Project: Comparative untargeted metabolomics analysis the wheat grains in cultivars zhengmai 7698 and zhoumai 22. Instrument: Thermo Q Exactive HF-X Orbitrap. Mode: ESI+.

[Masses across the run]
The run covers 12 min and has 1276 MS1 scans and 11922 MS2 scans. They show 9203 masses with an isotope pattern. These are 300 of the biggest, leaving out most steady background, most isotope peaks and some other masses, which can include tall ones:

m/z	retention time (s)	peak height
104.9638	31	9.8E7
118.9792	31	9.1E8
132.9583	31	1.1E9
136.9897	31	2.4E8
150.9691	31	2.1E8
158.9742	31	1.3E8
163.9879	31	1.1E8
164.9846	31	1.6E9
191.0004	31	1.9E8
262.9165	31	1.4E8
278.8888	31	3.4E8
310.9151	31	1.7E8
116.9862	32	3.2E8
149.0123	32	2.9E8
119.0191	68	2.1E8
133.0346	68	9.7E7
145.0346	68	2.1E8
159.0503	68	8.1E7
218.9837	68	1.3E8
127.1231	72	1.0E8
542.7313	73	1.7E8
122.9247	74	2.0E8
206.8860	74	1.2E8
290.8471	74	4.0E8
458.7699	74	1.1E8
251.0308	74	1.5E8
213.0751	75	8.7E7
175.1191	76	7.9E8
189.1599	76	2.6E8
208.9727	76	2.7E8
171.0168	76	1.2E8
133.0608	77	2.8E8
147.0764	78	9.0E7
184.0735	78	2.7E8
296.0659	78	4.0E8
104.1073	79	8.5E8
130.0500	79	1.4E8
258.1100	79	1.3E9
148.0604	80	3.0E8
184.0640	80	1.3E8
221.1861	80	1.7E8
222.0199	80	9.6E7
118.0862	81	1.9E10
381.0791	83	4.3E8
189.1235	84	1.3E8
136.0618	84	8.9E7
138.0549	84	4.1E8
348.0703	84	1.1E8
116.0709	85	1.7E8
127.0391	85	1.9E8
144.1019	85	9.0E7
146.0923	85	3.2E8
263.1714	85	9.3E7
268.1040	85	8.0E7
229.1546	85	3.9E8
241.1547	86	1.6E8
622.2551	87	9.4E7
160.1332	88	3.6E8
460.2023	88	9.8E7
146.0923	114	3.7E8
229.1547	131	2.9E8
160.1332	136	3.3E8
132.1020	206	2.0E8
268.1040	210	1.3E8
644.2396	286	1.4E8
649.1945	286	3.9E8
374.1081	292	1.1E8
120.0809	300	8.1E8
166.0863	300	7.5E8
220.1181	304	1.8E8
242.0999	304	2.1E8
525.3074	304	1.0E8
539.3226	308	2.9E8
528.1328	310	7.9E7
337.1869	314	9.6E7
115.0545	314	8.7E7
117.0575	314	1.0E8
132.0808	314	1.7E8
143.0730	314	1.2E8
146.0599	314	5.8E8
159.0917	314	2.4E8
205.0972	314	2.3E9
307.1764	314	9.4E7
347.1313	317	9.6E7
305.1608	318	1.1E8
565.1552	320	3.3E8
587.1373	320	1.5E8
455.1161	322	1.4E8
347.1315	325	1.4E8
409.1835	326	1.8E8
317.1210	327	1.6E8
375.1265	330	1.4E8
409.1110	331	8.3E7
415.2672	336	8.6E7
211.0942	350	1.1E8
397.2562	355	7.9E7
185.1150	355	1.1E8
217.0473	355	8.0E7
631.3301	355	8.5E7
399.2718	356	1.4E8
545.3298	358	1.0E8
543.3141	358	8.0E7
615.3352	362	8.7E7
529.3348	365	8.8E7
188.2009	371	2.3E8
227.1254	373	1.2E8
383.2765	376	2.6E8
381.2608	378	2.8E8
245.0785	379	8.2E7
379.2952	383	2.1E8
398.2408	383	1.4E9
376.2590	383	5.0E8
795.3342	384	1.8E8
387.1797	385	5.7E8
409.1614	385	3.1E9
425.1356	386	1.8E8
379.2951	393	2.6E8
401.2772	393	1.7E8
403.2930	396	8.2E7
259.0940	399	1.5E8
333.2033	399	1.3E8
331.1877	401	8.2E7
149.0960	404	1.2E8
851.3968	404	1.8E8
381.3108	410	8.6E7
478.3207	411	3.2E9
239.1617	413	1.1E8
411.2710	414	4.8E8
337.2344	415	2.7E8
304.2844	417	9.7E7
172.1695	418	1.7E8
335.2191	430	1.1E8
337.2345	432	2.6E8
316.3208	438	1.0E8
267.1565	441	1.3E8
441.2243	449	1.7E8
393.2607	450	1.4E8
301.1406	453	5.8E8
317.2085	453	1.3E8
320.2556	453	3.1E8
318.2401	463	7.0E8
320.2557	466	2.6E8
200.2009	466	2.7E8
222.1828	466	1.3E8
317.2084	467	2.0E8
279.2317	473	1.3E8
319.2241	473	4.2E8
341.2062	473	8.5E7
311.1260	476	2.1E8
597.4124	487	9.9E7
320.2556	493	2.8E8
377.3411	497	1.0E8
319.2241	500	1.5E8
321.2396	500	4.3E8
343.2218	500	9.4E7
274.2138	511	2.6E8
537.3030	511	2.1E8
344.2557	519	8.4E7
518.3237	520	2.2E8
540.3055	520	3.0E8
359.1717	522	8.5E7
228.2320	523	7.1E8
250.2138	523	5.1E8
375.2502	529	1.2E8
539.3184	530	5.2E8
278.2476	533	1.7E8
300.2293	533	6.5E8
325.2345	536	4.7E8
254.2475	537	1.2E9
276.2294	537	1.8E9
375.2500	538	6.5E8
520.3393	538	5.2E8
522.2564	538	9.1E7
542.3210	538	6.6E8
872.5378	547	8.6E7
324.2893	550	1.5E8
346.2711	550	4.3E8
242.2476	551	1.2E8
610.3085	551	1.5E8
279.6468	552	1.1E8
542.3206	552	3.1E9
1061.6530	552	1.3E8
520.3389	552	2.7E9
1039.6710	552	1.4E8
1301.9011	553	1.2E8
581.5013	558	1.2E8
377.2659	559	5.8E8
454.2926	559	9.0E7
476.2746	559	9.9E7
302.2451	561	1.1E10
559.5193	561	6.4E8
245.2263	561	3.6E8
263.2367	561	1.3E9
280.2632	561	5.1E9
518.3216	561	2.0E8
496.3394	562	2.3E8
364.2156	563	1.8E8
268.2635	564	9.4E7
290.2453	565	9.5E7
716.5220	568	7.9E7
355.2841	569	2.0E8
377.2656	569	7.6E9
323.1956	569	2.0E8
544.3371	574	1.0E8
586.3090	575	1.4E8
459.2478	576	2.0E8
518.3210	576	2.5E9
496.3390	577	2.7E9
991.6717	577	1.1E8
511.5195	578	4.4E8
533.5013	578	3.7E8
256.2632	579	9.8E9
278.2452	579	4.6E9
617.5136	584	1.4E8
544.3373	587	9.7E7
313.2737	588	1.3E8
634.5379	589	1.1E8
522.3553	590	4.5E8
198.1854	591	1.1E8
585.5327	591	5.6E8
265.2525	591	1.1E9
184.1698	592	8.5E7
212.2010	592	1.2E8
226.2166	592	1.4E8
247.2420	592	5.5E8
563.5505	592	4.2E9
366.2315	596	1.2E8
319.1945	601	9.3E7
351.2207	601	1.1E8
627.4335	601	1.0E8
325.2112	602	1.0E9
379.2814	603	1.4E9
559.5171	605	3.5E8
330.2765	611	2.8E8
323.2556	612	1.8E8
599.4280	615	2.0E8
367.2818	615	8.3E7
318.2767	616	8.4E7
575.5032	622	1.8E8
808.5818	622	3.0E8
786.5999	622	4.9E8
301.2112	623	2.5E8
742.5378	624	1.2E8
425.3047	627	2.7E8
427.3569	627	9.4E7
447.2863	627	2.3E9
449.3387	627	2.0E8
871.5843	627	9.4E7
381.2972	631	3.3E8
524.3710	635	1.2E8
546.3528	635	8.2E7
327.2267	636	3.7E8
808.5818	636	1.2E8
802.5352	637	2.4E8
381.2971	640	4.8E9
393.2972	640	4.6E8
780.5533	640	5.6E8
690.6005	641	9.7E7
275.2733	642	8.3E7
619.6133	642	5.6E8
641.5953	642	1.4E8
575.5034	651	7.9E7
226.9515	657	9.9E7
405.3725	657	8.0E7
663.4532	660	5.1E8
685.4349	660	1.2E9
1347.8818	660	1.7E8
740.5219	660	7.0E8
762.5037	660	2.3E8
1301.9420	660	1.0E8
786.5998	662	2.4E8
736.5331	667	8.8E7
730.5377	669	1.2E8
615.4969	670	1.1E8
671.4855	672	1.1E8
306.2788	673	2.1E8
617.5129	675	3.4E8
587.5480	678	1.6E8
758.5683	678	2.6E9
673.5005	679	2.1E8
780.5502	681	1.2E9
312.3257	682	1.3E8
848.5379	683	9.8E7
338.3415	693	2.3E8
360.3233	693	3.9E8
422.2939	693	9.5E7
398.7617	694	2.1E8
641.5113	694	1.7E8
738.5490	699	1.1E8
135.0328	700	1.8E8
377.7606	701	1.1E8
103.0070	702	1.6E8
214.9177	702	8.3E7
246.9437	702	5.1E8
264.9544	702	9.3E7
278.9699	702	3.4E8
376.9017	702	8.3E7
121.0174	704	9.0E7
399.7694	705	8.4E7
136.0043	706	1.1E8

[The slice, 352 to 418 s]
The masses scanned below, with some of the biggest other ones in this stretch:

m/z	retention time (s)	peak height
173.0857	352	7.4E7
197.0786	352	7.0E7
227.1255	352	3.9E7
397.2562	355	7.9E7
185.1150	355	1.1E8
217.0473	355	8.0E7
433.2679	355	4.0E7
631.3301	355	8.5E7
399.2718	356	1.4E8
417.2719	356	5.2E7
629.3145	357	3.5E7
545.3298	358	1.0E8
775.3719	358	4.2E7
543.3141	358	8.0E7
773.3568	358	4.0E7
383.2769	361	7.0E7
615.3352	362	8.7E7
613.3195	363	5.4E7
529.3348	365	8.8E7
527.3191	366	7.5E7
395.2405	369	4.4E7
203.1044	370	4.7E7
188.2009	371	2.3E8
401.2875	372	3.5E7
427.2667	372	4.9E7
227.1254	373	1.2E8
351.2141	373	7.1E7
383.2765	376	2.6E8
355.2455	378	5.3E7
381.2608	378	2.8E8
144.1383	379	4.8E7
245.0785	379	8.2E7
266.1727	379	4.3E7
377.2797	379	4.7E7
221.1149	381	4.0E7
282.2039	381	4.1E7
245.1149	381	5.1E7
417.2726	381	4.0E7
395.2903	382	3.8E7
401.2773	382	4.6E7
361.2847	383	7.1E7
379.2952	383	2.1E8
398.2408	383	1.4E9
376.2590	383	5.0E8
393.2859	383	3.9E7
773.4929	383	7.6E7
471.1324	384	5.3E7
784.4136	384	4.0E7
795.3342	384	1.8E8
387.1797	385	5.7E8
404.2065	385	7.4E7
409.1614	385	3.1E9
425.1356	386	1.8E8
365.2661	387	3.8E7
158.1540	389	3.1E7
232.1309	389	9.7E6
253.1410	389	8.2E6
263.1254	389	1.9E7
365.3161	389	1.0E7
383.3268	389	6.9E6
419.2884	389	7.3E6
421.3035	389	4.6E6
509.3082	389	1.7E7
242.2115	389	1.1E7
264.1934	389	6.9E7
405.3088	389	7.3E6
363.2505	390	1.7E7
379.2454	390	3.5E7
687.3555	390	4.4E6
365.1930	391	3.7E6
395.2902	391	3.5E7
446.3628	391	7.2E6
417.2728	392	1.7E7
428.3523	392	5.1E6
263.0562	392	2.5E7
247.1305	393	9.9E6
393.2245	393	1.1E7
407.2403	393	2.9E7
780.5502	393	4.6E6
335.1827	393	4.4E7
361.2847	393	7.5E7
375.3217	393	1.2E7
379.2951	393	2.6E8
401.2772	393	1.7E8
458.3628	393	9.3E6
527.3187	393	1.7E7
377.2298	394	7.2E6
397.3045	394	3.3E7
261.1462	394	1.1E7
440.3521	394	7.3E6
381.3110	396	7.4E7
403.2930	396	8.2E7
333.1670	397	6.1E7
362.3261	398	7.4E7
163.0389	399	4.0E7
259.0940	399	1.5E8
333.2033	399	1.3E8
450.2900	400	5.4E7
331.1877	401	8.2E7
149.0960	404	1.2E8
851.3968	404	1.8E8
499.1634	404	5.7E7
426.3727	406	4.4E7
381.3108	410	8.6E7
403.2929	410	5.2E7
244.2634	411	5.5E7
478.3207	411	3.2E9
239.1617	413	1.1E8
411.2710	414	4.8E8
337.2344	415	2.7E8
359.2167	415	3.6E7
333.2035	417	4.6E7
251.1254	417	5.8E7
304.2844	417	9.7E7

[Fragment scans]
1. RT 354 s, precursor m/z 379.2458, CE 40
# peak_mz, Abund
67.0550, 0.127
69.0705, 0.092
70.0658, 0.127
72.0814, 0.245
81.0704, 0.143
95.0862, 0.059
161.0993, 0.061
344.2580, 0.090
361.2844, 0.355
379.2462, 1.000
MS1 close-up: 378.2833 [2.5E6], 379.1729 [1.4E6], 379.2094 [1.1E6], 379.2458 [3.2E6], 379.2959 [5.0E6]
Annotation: By mass alone: 95.0862 C7H11+, 81.0704 C6H9+, 72.0814 C4H10N+, 70.0658 C4H8N+, 69.0705 C5H9+, 67.0550 C5H7+. Often a marker: 70.0658 (proline immonium); isomers are possible. Formula: undetermined. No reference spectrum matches. The spectrum may be mixed.

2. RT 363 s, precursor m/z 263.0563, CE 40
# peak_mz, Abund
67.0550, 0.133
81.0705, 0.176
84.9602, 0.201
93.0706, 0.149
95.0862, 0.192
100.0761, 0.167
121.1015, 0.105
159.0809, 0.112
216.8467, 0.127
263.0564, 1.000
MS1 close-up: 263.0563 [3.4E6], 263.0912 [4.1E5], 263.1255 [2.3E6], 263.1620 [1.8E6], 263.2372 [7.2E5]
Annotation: By mass alone: 100.0761 C5H10NO+, 93.0706 C7H9+, 67.0550 C5H7+. Formula: undetermined. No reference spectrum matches. The spectrum may be mixed.

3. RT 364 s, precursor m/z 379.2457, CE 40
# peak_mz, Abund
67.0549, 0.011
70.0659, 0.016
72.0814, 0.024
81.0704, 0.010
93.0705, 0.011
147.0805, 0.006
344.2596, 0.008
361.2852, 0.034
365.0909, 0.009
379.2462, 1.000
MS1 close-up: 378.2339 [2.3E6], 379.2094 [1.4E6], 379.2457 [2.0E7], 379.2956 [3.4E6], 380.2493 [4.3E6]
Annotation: By mass alone: 93.0705 C7H9+, 81.0704 C6H9+, 72.0814 C4H10N+, 70.0659 C4H8N+, 67.0549 C5H7+. Often a marker: 70.0659 (proline immonium); isomers are possible. Formula: undetermined. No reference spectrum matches.

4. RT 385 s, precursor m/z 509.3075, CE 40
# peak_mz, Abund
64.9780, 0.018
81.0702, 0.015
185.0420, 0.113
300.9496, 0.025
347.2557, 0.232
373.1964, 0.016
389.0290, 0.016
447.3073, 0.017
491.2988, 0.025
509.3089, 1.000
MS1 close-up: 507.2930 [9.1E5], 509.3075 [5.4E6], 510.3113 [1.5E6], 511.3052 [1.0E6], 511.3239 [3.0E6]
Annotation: C26H46NaO8+; most likely C26H46O8 as [M+Na]+. No structure assigned. Estimated probability 0.95.
Peak assignments:
m/z 81.0702 C6H9+
m/z 185.0420 C6H10NaO5+
m/z 347.2557 C20H36NaO3+
m/z 491.2988 C26H44NaO7+
m/z 509.3089 C26H46NaO8+ (precursor)

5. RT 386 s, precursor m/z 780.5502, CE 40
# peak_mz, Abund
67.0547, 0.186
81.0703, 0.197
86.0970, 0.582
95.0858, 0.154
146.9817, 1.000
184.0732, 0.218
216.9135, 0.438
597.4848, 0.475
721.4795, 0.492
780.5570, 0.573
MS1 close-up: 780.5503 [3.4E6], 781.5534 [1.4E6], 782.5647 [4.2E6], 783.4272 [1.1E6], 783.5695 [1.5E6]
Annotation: C42H80NNaO8P+; most likely C42H80NO8P as [M+Na]+. No structure assigned. Estimated probability 0.88.
Peak assignments:
m/z 67.0547 C5H7+
m/z 81.0703 C6H9+
m/z 86.0970 C5H12N+
m/z 95.0858 C7H11+
m/z 146.9817 C2H5NaO4P+
m/z 721.4795 C39H71NaO8P+
m/z 780.5570 C42H80NNaO8P+ (precursor)

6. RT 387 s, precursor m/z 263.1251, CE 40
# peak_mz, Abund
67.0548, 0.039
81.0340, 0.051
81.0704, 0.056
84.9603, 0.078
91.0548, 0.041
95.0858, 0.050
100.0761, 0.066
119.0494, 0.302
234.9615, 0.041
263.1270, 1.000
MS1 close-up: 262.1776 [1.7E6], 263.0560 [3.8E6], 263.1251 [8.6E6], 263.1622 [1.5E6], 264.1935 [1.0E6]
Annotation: By mass alone: 100.0761 C5H10NO+, 95.0858 C7H11+, 91.0548 C7H7+, 81.0704 C6H9+, 81.0340 C5H5O+, 67.0548 C5H7+. Formula: undetermined. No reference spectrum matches.

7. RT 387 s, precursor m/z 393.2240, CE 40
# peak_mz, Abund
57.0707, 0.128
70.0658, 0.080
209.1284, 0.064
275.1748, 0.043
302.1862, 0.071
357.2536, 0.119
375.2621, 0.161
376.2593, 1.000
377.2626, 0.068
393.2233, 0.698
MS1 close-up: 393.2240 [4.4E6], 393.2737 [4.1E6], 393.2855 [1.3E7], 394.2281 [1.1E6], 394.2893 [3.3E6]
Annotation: By mass alone: 70.0658 C4H8N+, 57.0707 C4H9+. Formula: undetermined. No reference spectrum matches. The spectrum may be mixed.

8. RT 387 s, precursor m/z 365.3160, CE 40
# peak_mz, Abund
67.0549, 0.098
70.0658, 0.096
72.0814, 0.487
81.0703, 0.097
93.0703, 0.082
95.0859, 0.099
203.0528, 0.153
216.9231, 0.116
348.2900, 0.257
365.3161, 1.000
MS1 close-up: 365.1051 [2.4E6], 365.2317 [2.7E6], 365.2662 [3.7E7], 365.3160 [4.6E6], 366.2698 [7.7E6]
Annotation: Tentatively the lipid FA 18:3;O amide of putrescine (C22H40N2O2, [M+H]+). Estimated probability 0.80. The spectrum may be mixed.
Peak assignments:
m/z 67.0549 C5H7+
m/z 70.0658 C4H8N+
m/z 72.0814 C4H10N+
m/z 81.0703 C6H9+
m/z 93.0703 C7H9+
m/z 95.0859 C7H11+
m/z 348.2900 C22H38NO2+
m/z 365.3161 C22H41N2O2+ (precursor)

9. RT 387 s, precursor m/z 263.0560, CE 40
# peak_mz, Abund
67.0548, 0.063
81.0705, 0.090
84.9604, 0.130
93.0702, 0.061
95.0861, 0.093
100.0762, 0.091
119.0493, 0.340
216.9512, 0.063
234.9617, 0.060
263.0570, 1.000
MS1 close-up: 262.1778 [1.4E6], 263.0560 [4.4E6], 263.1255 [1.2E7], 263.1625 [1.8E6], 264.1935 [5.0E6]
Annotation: By mass alone: 100.0762 C5H10NO+, 93.0702 C7H9+, 67.0548 C5H7+. Formula: undetermined. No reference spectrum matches. The spectrum may be mixed.

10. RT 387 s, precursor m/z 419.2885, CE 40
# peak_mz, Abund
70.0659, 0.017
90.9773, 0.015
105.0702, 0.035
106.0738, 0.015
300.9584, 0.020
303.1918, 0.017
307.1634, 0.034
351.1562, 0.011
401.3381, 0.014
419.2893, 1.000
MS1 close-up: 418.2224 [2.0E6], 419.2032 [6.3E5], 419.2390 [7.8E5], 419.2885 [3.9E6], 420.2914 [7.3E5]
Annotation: Tentative composition C22H40N2NaO4+. Another ion of the same compound would help confirm this. Estimated probability 0.51.
Peak assignments:
m/z 70.0659 C4H8N+
m/z 105.0702 C8H9+
m/z 307.1634 C14H24N2NaO4+
m/z 419.2893 C22H40N2NaO4+ (precursor)

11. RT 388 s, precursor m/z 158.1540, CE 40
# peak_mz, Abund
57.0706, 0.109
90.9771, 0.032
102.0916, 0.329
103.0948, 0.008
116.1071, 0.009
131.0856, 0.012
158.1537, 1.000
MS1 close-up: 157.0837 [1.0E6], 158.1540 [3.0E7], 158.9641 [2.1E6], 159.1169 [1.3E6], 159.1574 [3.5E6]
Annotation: C9H20NO+; most likely C9H19NO as [M+H]+. No structure assigned. Estimated probability 0.98.
Peak assignments:
m/z 57.0706 C4H9+
m/z 102.0916 C5H12NO+
m/z 158.1537 C9H20NO+ (precursor)

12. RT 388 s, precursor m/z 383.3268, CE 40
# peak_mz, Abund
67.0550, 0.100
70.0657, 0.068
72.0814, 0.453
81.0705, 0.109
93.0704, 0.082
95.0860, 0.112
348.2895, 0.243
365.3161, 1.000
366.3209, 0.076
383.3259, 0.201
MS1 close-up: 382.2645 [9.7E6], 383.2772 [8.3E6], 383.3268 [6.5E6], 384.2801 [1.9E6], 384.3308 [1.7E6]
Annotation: C22H43N2O3+; most likely C22H42N2O3 as [M+H]+. No structure assigned. Estimated probability 0.98.
Peak assignments:
m/z 67.0550 C5H7+
m/z 70.0657 C4H8N+
m/z 72.0814 C4H10N+
m/z 81.0705 C6H9+
m/z 93.0704 C7H9+
m/z 95.0860 C7H11+
m/z 348.2895 C22H38NO2+
m/z 365.3161 C22H41N2O2+
m/z 383.3259 C22H43N2O3+ (precursor)

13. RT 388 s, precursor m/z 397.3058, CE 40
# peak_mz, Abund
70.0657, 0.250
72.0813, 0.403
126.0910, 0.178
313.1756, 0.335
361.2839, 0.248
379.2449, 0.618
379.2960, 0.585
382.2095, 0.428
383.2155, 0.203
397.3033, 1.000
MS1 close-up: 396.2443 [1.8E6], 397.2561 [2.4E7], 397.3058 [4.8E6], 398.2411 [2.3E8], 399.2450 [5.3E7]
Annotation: Tentative composition C22H41N2O4+. Another ion of the same compound would help confirm this. The spectrum may be mixed.

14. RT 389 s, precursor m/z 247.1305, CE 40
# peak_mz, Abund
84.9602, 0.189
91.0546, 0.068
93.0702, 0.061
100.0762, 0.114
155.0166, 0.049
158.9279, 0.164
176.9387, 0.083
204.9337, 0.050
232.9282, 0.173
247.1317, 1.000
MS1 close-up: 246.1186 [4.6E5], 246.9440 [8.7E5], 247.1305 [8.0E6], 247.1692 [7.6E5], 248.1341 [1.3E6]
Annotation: By mass alone: 100.0762 C5H10NO+, 93.0702 C7H9+, 91.0546 C7H7+. Often a marker: 91.0546 (benzyl or tropylium); isomers are possible. Formula: undetermined. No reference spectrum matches.

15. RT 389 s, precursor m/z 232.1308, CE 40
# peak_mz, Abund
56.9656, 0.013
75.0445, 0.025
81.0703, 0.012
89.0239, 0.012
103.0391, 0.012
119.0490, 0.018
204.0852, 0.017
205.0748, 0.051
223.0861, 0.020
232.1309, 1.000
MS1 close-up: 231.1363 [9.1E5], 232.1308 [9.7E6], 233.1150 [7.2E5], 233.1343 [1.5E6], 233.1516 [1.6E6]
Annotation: By mass alone: 103.0391 C4H7O3+, 89.0239 C3H5O3+, 81.0703 C6H9+, 75.0445 C3H7O2+. Formula: undetermined. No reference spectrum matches.

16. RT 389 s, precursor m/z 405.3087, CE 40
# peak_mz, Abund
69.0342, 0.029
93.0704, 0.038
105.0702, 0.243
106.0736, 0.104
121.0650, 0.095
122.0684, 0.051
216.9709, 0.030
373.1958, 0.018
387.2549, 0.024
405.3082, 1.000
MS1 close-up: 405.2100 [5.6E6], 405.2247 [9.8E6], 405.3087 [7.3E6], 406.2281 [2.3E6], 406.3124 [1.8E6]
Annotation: Comes out with scan 12, and the two masses fit one molecule, C22H42N2O3, as [M+H]+ there and [M+Na]+ here. The ion is then C22H42N2NaO3+.
Peak assignments:
m/z 69.0342 C4H5O+
m/z 93.0704 C7H9+
m/z 105.0702 C8H9+
m/z 121.0650 C8H9O+
m/z 405.3082 C22H42N2NaO3+ (precursor)

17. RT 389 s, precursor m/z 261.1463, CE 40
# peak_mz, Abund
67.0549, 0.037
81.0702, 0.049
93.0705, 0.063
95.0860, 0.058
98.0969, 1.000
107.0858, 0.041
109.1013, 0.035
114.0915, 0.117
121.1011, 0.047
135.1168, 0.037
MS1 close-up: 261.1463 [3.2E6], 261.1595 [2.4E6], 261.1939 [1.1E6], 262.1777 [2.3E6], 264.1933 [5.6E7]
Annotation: By mass alone: 114.0915 C6H12NO+, 98.0969 C6H12N+, 95.0860 C7H11+, 93.0705 C7H9+. Formula: undetermined. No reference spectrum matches. The spectrum may be mixed.

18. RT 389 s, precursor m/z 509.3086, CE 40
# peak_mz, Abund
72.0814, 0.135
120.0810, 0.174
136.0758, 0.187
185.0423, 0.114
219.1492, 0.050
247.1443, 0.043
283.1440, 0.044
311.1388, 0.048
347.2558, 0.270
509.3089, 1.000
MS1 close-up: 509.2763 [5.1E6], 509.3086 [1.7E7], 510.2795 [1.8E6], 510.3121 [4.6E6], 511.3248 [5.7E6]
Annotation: Losses from the precursor: C6H10O5 to 347.2558. By mass alone: 120.0810 C8H10N+, 72.0814 C4H10N+. Often a marker: 120.0810 (phenylalanine immonium); isomers are possible. Formula: undetermined. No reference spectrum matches.

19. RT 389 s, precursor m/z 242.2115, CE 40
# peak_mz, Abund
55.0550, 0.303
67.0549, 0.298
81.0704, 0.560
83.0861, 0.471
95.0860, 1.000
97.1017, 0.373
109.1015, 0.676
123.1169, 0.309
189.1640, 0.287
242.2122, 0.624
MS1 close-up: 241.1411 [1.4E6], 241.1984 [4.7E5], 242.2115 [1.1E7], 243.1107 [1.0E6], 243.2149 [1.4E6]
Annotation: The ion is C14H28NO2+. Estimated probability 1.00.
Peak assignments:
m/z 55.0550 C4H7+
m/z 67.0549 C5H7+
m/z 81.0704 C6H9+
m/z 83.0861 C6H11+
m/z 95.0860 C7H11+
m/z 97.1017 C7H13+
m/z 109.1015 C8H13+
m/z 123.1169 C9H15+
m/z 189.1640 C14H21+
m/z 242.2122 C14H28NO2+ (precursor)

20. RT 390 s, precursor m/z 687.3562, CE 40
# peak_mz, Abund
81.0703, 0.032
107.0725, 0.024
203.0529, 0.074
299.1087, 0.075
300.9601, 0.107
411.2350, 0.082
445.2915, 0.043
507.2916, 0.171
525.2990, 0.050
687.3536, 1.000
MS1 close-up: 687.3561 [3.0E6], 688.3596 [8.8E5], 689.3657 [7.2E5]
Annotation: By mass alone: 81.0703 C6H9+. Formula: undetermined. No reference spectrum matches.

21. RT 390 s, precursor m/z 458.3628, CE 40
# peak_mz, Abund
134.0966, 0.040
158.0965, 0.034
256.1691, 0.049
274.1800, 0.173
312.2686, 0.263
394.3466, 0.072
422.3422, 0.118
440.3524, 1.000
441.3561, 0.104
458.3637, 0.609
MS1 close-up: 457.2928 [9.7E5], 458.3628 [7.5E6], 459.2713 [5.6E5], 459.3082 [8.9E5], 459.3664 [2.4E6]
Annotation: The ion is C29H48NO3+. Estimated probability 0.99. Likely class: Fatty Acyls.
Peak assignments:
m/z 274.1800 C17H24NO2+
m/z 312.2686 C22H34N+
m/z 394.3466 C28H44N+
m/z 422.3422 C29H44NO+
m/z 440.3524 C29H46NO2+
m/z 458.3637 C29H48NO3+ (precursor)

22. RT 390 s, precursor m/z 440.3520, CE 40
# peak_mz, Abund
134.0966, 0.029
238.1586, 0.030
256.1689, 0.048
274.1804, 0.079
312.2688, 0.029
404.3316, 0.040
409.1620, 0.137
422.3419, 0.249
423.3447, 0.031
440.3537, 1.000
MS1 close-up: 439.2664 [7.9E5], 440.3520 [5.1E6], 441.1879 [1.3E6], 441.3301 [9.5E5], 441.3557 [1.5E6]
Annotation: Appears at about the same time as scan 21, whose fragments include this mass, so it may be a piece formed before the scan. Without that clue: The ion is C29H46NO2+. Another ion of the same compound would help confirm this. Estimated probability 0.96.
Peak assignments:
m/z 134.0966 C9H12N+
m/z 274.1804 C17H24NO2+
m/z 312.2688 C22H34N+
m/z 404.3316 C29H42N+
m/z 422.3419 C29H44NO+
m/z 440.3537 C29H46NO2+ (precursor)

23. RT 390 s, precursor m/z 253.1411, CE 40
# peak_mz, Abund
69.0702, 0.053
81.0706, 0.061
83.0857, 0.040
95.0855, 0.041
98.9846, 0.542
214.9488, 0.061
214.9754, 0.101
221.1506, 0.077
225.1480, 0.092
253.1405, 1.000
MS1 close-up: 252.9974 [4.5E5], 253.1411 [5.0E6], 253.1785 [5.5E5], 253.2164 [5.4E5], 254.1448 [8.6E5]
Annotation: C12H22NaO4+; most likely C12H22O4 as [M+Na]+. No structure assigned. Estimated probability 0.75.
Peak assignments:
m/z 69.0702 C5H9+
m/z 81.0706 C6H9+
m/z 83.0857 C6H11+
m/z 95.0855 C7H11+
m/z 253.1405 C12H22NaO4+ (precursor)

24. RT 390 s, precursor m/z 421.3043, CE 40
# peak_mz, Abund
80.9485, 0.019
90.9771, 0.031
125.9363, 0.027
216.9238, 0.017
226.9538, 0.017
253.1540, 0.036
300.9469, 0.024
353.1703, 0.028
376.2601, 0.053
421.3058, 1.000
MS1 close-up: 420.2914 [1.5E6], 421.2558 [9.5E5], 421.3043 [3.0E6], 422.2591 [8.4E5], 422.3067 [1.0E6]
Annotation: Formula: undetermined. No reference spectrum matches.

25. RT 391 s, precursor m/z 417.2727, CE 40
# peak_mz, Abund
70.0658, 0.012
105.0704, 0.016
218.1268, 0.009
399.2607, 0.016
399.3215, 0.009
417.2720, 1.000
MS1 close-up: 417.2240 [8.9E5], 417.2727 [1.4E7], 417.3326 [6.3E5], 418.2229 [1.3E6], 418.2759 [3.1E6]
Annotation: C22H38N2NaO4+; most likely C22H38N2O4 as [M+Na]+. No structure assigned. Another ion of the same compound would help confirm this. Estimated probability 0.78.
Peak assignments:
m/z 70.0658 C4H8N+
m/z 105.0704 C8H9+
m/z 417.2720 C22H38N2NaO4+ (precursor)

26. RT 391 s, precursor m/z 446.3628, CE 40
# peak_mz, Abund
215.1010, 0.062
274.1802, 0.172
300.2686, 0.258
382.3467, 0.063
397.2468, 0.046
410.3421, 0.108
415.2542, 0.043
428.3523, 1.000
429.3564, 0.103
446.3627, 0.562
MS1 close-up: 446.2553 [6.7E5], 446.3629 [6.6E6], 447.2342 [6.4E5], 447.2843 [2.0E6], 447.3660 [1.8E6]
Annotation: The ion is C28H48NO3+. Estimated probability 1.00.
Peak assignments:
m/z 274.1802 C17H24NO2+
m/z 300.2686 C21H34N+
m/z 382.3467 C27H44N+
m/z 410.3421 C28H44NO+
m/z 428.3523 C28H46NO2+
m/z 446.3627 C28H48NO3+ (precursor)

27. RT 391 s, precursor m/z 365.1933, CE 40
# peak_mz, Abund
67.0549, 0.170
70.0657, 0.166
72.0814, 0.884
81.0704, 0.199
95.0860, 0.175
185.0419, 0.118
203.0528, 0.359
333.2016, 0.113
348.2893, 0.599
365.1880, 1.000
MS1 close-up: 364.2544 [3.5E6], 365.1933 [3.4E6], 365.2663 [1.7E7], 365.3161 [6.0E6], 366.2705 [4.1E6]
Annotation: By mass alone: 95.0860 C7H11+, 81.0704 C6H9+, 72.0814 C4H10N+, 70.0657 C4H8N+, 67.0549 C5H7+. Often a marker: 70.0657 (proline immonium); isomers are possible. Formula: undetermined. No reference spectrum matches. The spectrum may be mixed.

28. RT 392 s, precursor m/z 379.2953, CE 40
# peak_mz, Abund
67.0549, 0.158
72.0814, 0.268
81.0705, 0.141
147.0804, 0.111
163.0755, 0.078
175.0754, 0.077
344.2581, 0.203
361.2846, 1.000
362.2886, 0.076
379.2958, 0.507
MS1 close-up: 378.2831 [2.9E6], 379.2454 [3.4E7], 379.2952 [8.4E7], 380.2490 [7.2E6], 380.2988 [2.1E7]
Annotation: Tentative composition C22H39N2O3+. Estimated probability 0.78.
Peak assignments:
m/z 67.0549 C5H7+
m/z 72.0814 C4H10N+
m/z 81.0705 C6H9+
m/z 147.0804 C10H11O+
m/z 163.0755 C10H11O2+
m/z 175.0754 C11H11O2+
m/z 344.2581 C22H34NO2+
m/z 361.2846 C22H37N2O2+
m/z 379.2958 C22H39N2O3+ (precursor)

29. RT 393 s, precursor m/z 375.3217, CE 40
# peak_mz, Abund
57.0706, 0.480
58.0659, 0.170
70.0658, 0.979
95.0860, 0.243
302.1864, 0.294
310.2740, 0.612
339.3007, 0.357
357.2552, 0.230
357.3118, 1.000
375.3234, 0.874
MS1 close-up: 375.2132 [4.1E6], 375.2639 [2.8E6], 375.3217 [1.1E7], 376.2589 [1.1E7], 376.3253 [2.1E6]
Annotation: Tentative composition C20H43N2O4+. Estimated probability 0.63.
Peak assignments:
m/z 57.0706 C4H9+
m/z 58.0659 C3H8N+
m/z 70.0658 C4H8N+
m/z 95.0860 C7H11+
m/z 310.2740 C19H36NO2+
m/z 339.3007 C20H39N2O2+
m/z 357.3118 C20H41N2O3+
m/z 375.3234 C20H43N2O4+ (precursor)

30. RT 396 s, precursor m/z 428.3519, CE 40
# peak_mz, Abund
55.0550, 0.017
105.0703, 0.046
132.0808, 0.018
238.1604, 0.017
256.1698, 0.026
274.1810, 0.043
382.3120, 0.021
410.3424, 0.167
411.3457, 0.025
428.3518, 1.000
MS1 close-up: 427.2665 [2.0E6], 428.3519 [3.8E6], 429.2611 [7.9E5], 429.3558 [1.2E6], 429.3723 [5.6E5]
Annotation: Tentative composition C28H46NO2+. Estimated probability 0.81.
Peak assignments:
m/z 55.0550 C4H7+
m/z 105.0703 C8H9+
m/z 132.0808 C9H10N+
m/z 256.1698 C17H22NO+
m/z 274.1810 C17H24NO2+
m/z 382.3120 C26H40NO+
m/z 410.3424 C28H44NO+
m/z 428.3518 C28H46NO2+ (precursor)

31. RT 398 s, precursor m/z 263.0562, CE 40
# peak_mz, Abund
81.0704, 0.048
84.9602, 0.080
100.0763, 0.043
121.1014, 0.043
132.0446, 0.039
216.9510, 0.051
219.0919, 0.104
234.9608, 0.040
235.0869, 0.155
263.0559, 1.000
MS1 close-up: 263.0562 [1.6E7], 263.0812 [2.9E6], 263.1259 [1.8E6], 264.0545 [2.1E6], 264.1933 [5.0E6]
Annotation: By mass alone: 100.0763 C5H10NO+. Formula: undetermined. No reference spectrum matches.

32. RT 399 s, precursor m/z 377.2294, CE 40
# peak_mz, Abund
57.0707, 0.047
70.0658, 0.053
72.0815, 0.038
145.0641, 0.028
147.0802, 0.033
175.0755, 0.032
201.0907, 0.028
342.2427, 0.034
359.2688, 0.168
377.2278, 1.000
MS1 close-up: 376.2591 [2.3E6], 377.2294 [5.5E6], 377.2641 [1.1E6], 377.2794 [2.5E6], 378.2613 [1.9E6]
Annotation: By mass alone: 72.0815 C4H10N+, 70.0658 C4H8N+, 57.0707 C4H9+. Often a marker: 70.0658 (proline immonium); isomers are possible. Formula: undetermined. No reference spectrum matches.

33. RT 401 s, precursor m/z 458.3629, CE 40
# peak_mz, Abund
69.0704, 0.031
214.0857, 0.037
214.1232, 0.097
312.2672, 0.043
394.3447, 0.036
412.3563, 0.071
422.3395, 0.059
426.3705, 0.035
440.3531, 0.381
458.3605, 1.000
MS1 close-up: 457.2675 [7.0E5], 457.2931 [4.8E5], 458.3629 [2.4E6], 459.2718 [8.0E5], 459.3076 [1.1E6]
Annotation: Losses from the precursor: H2O to 440.3531. Tentative formulas, best first: C29H48NO3+ 0.92. If C29H48NO3+: assigned product ions: 440.3531 C29H46NO2+, 214.1232 C14H16NO+, 69.0704 C5H9+. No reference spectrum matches.

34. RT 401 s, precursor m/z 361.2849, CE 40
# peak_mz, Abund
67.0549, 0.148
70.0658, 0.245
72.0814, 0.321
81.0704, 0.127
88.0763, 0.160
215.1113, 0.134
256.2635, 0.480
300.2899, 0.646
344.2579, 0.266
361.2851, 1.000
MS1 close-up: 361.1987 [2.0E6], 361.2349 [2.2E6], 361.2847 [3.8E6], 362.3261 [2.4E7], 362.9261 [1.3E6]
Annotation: Comes out with scan 28, and the two masses fit one molecule, C22H38N2O3, as [M+H]+ there and [M+H-H2O]+ here. That would make the ion C22H37N2O2+.
Peak assignments:
m/z 67.0549 C5H7+
m/z 70.0658 C4H8N+
m/z 72.0814 C4H10N+
m/z 81.0704 C6H9+
m/z 88.0763 C4H10NO+
m/z 256.2635 C16H34NO+
m/z 361.2851 C22H37N2O2+ (precursor)

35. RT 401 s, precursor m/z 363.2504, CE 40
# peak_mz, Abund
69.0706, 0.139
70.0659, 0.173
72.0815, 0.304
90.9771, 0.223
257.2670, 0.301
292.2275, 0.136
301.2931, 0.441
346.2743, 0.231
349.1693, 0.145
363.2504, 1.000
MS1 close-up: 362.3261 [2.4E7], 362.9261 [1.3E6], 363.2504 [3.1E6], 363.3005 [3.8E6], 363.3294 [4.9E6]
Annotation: By mass alone: 72.0815 C4H10N+, 70.0659 C4H8N+, 69.0706 C5H9+. Often a marker: 70.0659 (proline immonium); isomers are possible. Formula: undetermined. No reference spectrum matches. The spectrum may be mixed.

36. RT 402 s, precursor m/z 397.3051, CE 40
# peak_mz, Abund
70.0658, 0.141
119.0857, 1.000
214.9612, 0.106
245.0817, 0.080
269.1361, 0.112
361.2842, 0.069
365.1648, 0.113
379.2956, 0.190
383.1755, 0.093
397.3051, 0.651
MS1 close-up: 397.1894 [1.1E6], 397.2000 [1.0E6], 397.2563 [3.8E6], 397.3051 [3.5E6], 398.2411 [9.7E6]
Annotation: Tentative composition C22H41N2O4+. A better scan would help confirm this. Estimated probability 0.72. The spectrum may be mixed.
Peak assignments:
m/z 70.0658 C4H8N+
m/z 119.0857 C9H11+
m/z 379.2956 C22H39N2O3+
m/z 397.3051 C22H41N2O4+ (precursor)

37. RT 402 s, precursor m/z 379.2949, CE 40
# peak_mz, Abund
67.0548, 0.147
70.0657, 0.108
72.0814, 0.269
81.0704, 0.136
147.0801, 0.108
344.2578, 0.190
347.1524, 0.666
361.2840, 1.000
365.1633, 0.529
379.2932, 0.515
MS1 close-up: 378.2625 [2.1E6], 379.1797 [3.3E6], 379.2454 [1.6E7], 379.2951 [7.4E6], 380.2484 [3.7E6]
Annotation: Tentative composition C22H39N2O3+. A better scan would help confirm this. The spectrum may be mixed.

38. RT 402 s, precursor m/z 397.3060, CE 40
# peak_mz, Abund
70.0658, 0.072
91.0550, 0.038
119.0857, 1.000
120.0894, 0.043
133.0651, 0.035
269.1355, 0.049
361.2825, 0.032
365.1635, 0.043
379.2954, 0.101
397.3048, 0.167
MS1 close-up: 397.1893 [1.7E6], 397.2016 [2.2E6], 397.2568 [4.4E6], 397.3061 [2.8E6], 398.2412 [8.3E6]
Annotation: By mass alone: 119.0857 C9H11+, 70.0658 C4H8N+. Formula: undetermined. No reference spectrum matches. The spectrum may be mixed.

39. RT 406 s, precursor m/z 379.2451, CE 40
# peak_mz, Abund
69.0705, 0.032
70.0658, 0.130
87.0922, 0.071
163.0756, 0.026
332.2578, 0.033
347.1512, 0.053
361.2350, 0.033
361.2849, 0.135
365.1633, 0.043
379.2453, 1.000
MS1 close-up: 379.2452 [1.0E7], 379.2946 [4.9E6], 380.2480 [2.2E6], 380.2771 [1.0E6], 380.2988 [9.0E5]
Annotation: Losses from the precursor: H2O to 361.2350. By mass alone: 87.0922 C4H11N2+, 70.0658 C4H8N+, 69.0705 C5H9+. Often a marker: 70.0658 (proline immonium); isomers are possible. Formula: undetermined. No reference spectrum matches.

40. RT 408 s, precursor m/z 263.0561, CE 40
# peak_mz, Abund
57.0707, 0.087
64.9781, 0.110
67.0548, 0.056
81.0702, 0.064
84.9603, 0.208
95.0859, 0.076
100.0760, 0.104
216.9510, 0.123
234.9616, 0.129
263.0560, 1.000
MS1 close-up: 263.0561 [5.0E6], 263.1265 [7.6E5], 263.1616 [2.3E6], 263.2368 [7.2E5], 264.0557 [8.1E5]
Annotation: By mass alone: 100.0760 C5H10NO+, 67.0548 C5H7+, 57.0707 C4H9+. Formula: undetermined. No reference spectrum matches. The spectrum may be mixed.

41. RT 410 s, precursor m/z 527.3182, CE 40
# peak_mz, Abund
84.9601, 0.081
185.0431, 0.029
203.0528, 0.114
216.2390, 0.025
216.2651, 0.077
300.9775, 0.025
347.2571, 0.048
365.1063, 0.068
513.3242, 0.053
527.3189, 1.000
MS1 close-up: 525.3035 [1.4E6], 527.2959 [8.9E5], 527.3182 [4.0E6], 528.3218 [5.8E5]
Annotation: The ion is C26H48NaO9+. A better scan would help confirm this.

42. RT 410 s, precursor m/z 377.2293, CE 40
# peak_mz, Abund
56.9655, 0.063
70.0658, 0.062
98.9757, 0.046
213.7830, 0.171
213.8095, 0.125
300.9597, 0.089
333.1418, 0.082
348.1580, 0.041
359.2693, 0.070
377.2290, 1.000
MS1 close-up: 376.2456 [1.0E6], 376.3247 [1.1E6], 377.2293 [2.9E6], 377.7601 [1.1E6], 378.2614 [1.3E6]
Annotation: By mass alone: 70.0658 C4H8N+. Often a marker: 70.0658 (proline immonium); isomers are possible. Formula: undetermined. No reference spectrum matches.

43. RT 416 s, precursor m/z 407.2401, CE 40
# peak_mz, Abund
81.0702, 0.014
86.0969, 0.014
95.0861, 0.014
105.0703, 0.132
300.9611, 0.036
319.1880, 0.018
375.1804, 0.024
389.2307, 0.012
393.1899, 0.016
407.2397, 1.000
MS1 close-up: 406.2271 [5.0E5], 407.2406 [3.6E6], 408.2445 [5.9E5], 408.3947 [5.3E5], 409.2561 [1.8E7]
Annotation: By mass alone: 105.0703 C8H9+, 95.0861 C7H11+, 86.0969 C5H12N+, 81.0702 C6H9+. Tentative formulas, best first: C18H35N2O8+ 0.14. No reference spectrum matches.

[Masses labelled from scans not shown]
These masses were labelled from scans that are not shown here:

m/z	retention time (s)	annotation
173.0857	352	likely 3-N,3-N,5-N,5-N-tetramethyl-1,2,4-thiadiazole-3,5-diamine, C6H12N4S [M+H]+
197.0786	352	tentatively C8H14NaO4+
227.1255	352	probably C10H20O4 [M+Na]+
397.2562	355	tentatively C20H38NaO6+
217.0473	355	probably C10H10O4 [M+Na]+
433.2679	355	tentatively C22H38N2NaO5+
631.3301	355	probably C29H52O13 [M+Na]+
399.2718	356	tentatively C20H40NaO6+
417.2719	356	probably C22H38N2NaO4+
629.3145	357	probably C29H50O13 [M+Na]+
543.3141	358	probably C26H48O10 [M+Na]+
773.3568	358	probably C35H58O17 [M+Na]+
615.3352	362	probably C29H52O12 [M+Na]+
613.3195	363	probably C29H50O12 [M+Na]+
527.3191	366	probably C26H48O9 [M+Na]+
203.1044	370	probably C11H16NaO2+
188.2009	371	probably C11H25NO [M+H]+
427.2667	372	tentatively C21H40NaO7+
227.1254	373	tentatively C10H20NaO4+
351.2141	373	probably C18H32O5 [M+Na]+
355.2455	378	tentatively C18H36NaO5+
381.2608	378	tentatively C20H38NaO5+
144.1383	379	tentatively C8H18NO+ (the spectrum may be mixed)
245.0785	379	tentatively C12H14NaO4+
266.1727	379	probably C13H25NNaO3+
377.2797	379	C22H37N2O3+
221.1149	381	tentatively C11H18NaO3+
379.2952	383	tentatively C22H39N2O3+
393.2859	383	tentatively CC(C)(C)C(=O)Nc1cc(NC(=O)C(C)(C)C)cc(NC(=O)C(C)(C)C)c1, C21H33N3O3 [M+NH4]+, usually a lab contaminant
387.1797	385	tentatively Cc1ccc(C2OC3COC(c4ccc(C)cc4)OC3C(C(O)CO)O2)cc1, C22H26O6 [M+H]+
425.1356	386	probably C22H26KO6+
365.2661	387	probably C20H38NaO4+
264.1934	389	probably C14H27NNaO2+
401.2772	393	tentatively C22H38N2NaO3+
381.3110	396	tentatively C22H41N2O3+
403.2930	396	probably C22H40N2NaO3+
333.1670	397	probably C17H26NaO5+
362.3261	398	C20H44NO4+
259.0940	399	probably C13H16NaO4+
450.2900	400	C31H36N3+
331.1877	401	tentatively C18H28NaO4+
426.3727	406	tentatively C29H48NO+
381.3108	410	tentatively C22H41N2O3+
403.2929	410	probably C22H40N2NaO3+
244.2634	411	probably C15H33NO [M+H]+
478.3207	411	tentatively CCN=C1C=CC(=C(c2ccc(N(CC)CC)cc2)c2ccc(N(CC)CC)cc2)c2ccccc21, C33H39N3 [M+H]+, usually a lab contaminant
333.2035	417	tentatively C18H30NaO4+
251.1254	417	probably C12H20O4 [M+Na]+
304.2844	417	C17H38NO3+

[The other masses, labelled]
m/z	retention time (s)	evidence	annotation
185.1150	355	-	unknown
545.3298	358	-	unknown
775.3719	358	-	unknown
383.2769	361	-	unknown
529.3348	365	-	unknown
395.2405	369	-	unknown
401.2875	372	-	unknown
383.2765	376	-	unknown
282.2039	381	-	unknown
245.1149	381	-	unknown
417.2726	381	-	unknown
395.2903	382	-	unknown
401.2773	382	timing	probably [M+Na]+ of the molecule that gives 379.2952 (tentatively C22H38N2O3)
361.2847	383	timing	probably [M+H-H2O]+ of the molecule that gives 379.2952 (tentatively C22H38N2O3)
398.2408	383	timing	probably [M+Na]+ of the molecule that gives 393.2859 (C21H33N3O3), usually a lab contaminant
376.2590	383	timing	probably [M+H]+ of the molecule that gives 393.2859 (C21H33N3O3), usually a lab contaminant
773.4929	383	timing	probably [2M+Na]+ of the molecule that gives 393.2859 (C21H33N3O3), usually a lab contaminant
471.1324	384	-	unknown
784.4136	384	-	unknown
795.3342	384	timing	probably [2M+Na]+ of the molecule that gives 387.1797 (C22H26O6)
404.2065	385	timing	probably [M+NH4]+ of the molecule that gives 387.1797 (C22H26O6)
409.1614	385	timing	probably [M+Na]+ of the molecule that gives 387.1797 (C22H26O6)
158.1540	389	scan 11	probably C9H19NO [M+H]+
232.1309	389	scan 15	unknown
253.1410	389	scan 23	probably C12H22O4 [M+Na]+
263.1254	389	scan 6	unknown
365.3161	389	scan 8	tentatively FA 18:3;O amide of putrescine, C22H40N2O2 [M+H]+ (the spectrum may be mixed)
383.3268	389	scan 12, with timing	probably [M+H]+ of the molecule that gives 405.3088 (C22H42N2O3)
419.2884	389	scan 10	tentatively C22H40N2NaO4+
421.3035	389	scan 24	unknown
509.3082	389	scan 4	probably C26H46O8 [M+Na]+
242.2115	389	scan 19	C14H28NO2+
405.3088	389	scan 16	probably C22H42N2O3 [M+Na]+
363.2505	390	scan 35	unknown
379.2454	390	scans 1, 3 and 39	unknown
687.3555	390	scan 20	unknown
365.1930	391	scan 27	unknown
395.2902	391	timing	probably [M+H]+ of the molecule that gives 417.2728 (C22H38N2O4)
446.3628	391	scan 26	C28H48NO3+
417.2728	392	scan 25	probably C22H38N2O4 [M+Na]+
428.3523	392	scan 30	tentatively C28H46NO2+
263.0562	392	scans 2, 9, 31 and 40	unknown
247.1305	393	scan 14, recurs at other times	unknown (perhaps background, or a peak's tail)
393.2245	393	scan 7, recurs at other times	unknown (perhaps background, or a peak's tail)
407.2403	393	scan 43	unknown
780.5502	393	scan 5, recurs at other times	probably C42H80NO8P [M+Na]+ (perhaps background, or a peak's tail)
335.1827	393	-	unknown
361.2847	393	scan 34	probably C22H37N2O2+ (the spectrum may be mixed)
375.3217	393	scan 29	tentatively C20H43N2O4+
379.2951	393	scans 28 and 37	tentatively C22H39N2O3+
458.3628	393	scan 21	C29H48NO3+
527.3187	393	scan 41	probably C26H48NaO9+
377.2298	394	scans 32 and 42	unknown
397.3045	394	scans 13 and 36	tentatively C22H41N2O4+ (the spectrum may be mixed)
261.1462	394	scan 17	unknown
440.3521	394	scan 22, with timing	C29H46NO2+, probably an in-source fragment of the molecule that gives 458.3628 (C29H48NO3+)
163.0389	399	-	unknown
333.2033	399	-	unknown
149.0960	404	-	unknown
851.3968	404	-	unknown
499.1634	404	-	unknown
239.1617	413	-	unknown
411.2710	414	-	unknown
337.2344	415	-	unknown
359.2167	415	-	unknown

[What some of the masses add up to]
- At 383 s, 3 masses probably come from one molecule, C22H38N2O3: 379.2952 [M+H]+, 401.2773 [M+Na]+ and 361.2847 [M+H-H2O]+.
- At 383 s, 4 masses probably come from one molecule, tentatively CC(C)(C)C(=O)Nc1cc(NC(=O)C(C)(C)C)cc(NC(=O)C(C)(C)C)c1 (C21H33N3O3), usually a lab contaminant: 393.2859 [M+NH4]+, 376.2590 [M+H]+, 398.2408 [M+Na]+ and 773.4929 [2M+Na]+.
- At 385 s, 4 masses probably come from one molecule, tentatively Cc1ccc(C2OC3COC(c4ccc(C)cc4)OC3C(C(O)CO)O2)cc1 (C22H26O6): 387.1797 [M+H]+, 409.1614 [M+Na]+, 404.2065 [M+NH4]+ and 795.3342 [2M+Na]+.
- At 389 s, 2 masses probably come from one molecule, C22H42N2O3: 405.3088 [M+Na]+ and 383.3268 [M+H]+.
- At 392 s, 2 masses probably come from one molecule, C22H38N2O4: 417.2728 [M+Na]+ and 395.2902 [M+H]+.